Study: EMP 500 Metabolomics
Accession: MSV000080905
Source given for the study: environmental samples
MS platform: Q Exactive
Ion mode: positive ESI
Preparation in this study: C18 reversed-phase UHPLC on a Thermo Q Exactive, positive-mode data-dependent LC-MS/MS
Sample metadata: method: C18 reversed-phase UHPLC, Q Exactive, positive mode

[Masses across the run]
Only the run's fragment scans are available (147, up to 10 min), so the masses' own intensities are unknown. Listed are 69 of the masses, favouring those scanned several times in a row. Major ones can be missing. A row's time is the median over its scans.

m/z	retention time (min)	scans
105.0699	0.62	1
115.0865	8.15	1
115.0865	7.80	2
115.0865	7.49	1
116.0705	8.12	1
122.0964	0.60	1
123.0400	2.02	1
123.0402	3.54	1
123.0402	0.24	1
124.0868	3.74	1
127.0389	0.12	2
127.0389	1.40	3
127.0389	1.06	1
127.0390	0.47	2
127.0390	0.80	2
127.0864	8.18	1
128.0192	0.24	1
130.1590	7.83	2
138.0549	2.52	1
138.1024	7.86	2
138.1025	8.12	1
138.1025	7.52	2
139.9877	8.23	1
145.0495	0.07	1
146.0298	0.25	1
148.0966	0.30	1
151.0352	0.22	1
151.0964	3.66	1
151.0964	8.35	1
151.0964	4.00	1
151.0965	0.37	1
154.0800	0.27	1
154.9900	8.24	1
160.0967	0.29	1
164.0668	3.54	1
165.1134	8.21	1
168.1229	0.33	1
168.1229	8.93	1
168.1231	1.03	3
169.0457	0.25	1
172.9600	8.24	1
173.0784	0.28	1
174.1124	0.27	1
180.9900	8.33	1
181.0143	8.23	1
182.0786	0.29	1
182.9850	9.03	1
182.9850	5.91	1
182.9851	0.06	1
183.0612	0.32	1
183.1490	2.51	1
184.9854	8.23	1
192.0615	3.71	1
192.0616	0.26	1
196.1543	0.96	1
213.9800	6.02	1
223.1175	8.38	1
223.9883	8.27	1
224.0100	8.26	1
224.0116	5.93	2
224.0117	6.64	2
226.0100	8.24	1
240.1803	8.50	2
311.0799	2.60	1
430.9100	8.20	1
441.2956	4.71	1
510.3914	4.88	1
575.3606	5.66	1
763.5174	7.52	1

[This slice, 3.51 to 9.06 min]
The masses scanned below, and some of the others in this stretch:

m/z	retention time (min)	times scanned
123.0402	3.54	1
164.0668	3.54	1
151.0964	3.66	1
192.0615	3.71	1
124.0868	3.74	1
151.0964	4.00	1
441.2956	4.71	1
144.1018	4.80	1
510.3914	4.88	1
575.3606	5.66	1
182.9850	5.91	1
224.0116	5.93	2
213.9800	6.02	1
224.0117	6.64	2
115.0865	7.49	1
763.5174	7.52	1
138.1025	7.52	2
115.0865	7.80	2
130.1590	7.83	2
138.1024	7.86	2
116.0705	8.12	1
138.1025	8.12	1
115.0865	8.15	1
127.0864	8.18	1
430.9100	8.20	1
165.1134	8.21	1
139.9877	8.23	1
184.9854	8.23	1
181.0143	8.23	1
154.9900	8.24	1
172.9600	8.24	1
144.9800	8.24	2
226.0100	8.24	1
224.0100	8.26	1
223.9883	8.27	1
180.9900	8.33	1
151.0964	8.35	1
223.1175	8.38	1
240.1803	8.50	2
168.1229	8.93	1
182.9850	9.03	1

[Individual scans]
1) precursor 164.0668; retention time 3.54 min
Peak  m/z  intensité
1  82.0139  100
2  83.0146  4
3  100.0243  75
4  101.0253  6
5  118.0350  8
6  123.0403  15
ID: Reads as magnesium adduct ion (MgC6H10N3O+).

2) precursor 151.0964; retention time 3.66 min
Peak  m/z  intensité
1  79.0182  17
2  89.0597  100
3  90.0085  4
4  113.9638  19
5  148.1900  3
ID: Ion C6H15O4+, likely [M+H]+ of C6H14O4; structure open. Class: Organooxygen compounds.
Possible structures for C6H14O4 [M+H]+ (probability): Triethylene glycol, OCCOCCOCCO: 0.49; something else: 0.51
Peak assignments: 89.0597: C4H9O2+ loss of C2H6O2

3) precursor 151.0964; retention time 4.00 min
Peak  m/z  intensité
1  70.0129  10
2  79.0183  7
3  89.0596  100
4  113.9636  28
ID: Ion C6H15O4+, likely [M+H]+ of C6H14O4; structure open.
Possible structures for C6H14O4 [M+H]+ (probability): Triethylene glycol, OCCOCCOCCO: 0.49; something else: 0.51
Peak assignments: 89.0596: C4H9O2+ loss of C2H6O2

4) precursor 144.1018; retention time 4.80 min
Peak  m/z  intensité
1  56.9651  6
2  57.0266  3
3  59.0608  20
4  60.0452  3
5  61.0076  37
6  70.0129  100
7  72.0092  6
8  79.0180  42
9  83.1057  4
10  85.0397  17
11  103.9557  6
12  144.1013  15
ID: Low-mass fragments fit 85.0397 C3H5N2O+.

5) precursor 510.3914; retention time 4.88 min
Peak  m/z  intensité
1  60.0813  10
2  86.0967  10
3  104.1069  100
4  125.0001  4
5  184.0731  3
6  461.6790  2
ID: Ion C26H57NO6P+, likely [M+H]+ of C26H56NO6P; structure open. Class: Glycerophospholipids.
Peak assignments: 104.1069: C5H14NO+; 86.0967: C5H12N+; 60.0813: C3H10N+

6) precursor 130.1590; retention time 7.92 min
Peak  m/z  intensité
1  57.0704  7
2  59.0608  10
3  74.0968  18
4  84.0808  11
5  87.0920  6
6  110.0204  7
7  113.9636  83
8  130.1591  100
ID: The ion is C8H20N+.

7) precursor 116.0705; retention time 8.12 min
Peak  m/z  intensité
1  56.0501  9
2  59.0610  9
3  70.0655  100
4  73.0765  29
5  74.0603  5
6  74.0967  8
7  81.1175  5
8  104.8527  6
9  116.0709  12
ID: [M+H]+ of C5H9NO2: Proline, O=C(O)C1CCCN1. Class: Carboxylic acids and derivatives.
Possible structures for C5H9NO2 [M+H]+ (probability): Proline, O=C(O)C1CCCN1: 0.91; something else: 0.09
Peak assignments: 116.0709: C5H10NO2+ precursor; 74.0603: C3H8NO+ loss of C2H2O; 70.0655: C4H8N+ pyrrolinium (proline/pyrrolidine immonium); 56.0501: C3H6N+ loss of C2H4O2

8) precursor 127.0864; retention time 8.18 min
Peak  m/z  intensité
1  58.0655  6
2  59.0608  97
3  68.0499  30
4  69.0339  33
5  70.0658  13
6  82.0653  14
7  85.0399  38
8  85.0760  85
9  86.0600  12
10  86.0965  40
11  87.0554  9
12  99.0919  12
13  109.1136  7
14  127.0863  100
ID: Ion C6H11N2O+, likely [M+H]+ of C6H10N2O; structure open.
Possible structures for C6H10N2O [M+H]+ (probability): 2,4-dimethyl-4,5-dihydro-1H-pyrimidin-6-one, CC1=NC(C)CC(=O)N1: 0.45; 2-methyl-1,4,5,6-tetrahydro-1,3-diazepin-7-one, CC1=NCCCC(=O)N1: 0.06; something else: 0.49
Peak assignments: 127.0863: C6H11N2O+ precursor; 99.0919: C5H11N2+ loss of CO; 87.0554: C3H7N2O+ loss of C3H4; 86.0600: C4H8NO+ loss of C2H3N; 85.0760: C4H9N2+ loss of C2H2O; 85.0399: C3H5N2O+ loss of C3H6; 82.0653: C5H8N+ loss of CH3NO; 70.0658: C4H8N+ loss of C2H3NO; 69.0339: C4H5O+ loss of C2H6N2; 68.0499: C4H6N+ loss of C2H5NO; 59.0608: C2H7N2+ loss of C4H4O; 58.0655: C3H8N+ loss of C3H3NO

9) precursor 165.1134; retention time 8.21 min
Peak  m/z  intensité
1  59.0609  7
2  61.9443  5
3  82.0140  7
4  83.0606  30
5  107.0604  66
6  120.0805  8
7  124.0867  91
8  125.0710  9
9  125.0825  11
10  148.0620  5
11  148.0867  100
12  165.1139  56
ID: The ion is C8H13N4+.
Peak assignments: 165.1139: C8H13N4+ precursor; 148.0867: C8H10N3+ loss of NH3; 125.0825: C5H9N4+ loss of C3H4; 124.0867: C6H10N3+ loss of C2H3N; 107.0604: C6H7N2+ loss of C2H6N2; 83.0606: C4H7N2+ loss of C4H6N2; 59.0609: C2H7N2+

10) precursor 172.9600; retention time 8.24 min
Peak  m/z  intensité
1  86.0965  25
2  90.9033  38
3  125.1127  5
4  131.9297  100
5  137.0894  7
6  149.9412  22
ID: Reads as inorganic or metal-containing ion.

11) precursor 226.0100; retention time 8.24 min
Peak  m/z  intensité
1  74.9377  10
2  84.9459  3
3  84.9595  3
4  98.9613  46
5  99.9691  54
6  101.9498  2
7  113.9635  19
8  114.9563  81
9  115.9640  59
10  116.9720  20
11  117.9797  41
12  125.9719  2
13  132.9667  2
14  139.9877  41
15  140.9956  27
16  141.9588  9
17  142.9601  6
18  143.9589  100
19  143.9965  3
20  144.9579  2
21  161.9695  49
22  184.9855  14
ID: Reads as inorganic or metal-containing ion.

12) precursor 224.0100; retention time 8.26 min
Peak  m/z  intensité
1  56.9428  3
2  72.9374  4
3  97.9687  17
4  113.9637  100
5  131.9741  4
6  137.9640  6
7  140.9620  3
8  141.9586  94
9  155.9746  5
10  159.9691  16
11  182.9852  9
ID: Reads as inorganic or metal-containing ion.

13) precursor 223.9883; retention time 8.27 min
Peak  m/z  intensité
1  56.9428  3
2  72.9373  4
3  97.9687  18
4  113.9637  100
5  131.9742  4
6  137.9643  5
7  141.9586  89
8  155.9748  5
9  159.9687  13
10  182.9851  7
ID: Reads as inorganic or metal-containing ion.

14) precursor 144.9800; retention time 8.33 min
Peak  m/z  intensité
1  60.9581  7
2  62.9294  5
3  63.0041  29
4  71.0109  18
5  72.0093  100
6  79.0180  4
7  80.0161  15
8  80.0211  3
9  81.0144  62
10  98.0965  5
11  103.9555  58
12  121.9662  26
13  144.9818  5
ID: Reads as inorganic or metal-containing ion. This scan alone may not settle the call.

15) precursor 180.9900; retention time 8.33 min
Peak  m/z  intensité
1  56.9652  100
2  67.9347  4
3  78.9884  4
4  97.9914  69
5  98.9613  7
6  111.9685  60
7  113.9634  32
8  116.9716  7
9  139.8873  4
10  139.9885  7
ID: Reads as inorganic or metal-containing ion.

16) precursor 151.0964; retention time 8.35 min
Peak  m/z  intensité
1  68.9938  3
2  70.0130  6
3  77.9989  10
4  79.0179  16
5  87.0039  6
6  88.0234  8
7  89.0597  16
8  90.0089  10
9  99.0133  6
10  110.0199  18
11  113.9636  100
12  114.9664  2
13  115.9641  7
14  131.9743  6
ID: Ion C6H15O4+, likely [M+H]+ of C6H14O4; structure open. Some main peaks are unassigned, so the spectrum may be mixed.

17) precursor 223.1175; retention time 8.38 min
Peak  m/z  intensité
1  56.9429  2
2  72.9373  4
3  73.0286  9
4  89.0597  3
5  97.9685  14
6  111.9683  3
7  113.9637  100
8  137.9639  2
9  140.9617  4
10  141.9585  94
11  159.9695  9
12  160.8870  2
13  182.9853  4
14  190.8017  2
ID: Ion formula probably C9H19O6+. Some main peaks are unassigned, so the spectrum may be mixed.

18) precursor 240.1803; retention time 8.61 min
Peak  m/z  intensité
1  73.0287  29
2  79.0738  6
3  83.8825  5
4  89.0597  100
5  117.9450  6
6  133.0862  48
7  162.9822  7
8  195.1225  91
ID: Tentatively 3,6,9,12-Tetraoxatetradecan-1-ol, CCOCCOCCOCCOCCO or a related isomer (C10H22O5, [M+NH4]+). Class: Organooxygen compounds.
Possible structures for C10H22O5 [M+NH4]+ (probability): 3,6,9,12-Tetraoxatetradecan-1-ol, CCOCCOCCOCCOCCO: 0.44; something else: 0.56
Peak assignments: 195.1225: C8H19O5+ loss of C2H7N; 89.0597: C4H9O2+; 73.0287: C3H5O2+

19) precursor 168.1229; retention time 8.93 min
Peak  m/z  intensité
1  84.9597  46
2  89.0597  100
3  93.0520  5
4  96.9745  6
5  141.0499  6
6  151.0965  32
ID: Tentatively Triethylene glycol, OCCOCCOCCO or a related isomer (C6H14O4, [M+NH4]+). Class: Organooxygen compounds.
Possible structures for C6H14O4 [M+NH4]+ (probability): Triethylene glycol, OCCOCCOCCO: 0.47; something else: 0.53
Peak assignments: 151.0965: C6H15O4+ loss of NH3; 89.0597: C4H9O2+

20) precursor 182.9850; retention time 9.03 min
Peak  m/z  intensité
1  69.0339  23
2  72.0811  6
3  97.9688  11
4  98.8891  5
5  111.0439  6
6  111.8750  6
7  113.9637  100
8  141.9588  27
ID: Ion formula probably C4H6N2NaOP2+.
Peak assignments: 141.9588: C2H3NNaOP2+ loss of C2H3N

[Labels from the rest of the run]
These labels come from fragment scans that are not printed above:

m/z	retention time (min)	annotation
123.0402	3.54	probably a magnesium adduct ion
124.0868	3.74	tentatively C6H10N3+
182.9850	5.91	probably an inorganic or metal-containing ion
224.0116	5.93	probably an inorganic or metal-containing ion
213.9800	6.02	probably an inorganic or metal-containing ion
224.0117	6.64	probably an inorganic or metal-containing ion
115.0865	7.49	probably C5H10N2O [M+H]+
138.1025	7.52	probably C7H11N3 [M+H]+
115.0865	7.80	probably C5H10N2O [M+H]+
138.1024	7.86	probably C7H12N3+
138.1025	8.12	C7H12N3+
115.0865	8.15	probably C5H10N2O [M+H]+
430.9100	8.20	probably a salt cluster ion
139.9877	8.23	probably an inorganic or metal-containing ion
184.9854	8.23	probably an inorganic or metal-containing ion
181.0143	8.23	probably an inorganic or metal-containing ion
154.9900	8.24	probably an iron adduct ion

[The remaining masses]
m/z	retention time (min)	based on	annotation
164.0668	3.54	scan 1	probably a magnesium adduct ion
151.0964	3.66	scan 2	probably C6H14O4 [M+H]+
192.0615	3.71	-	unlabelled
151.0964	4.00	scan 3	probably C6H14O4 [M+H]+
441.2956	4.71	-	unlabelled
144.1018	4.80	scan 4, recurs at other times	unlabelled (perhaps background, or a peak's tail)
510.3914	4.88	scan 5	probably C26H56NO6P [M+H]+
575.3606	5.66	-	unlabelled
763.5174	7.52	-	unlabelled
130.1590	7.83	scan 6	probably C8H20N+
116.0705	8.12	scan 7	Proline, C5H9NO2 [M+H]+
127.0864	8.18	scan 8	probably C6H10N2O [M+H]+
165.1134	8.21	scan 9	C8H13N4+
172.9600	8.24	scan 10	probably an inorganic or metal-containing ion
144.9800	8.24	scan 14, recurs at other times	probably an inorganic or metal-containing ion (perhaps background, or a peak's tail)
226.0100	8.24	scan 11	probably an inorganic or metal-containing ion
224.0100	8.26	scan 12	probably an inorganic or metal-containing ion
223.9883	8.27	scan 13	probably an inorganic or metal-containing ion
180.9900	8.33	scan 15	probably an inorganic or metal-containing ion
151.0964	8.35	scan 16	probably C6H14O4 [M+H]+ (the spectrum may be mixed)
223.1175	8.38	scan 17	tentatively C9H19O6+ (the spectrum may be mixed)
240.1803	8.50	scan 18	tentatively 3,6,9,12-Tetraoxatetradecan-1-ol or an isomer, C10H22O5 [M+NH4]+, usually a lab contaminant
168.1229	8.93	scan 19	tentatively Triethylene glycol or an isomer, C6H14O4 [M+NH4]+, usually a lab contaminant
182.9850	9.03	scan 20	tentatively C4H6N2NaOP2+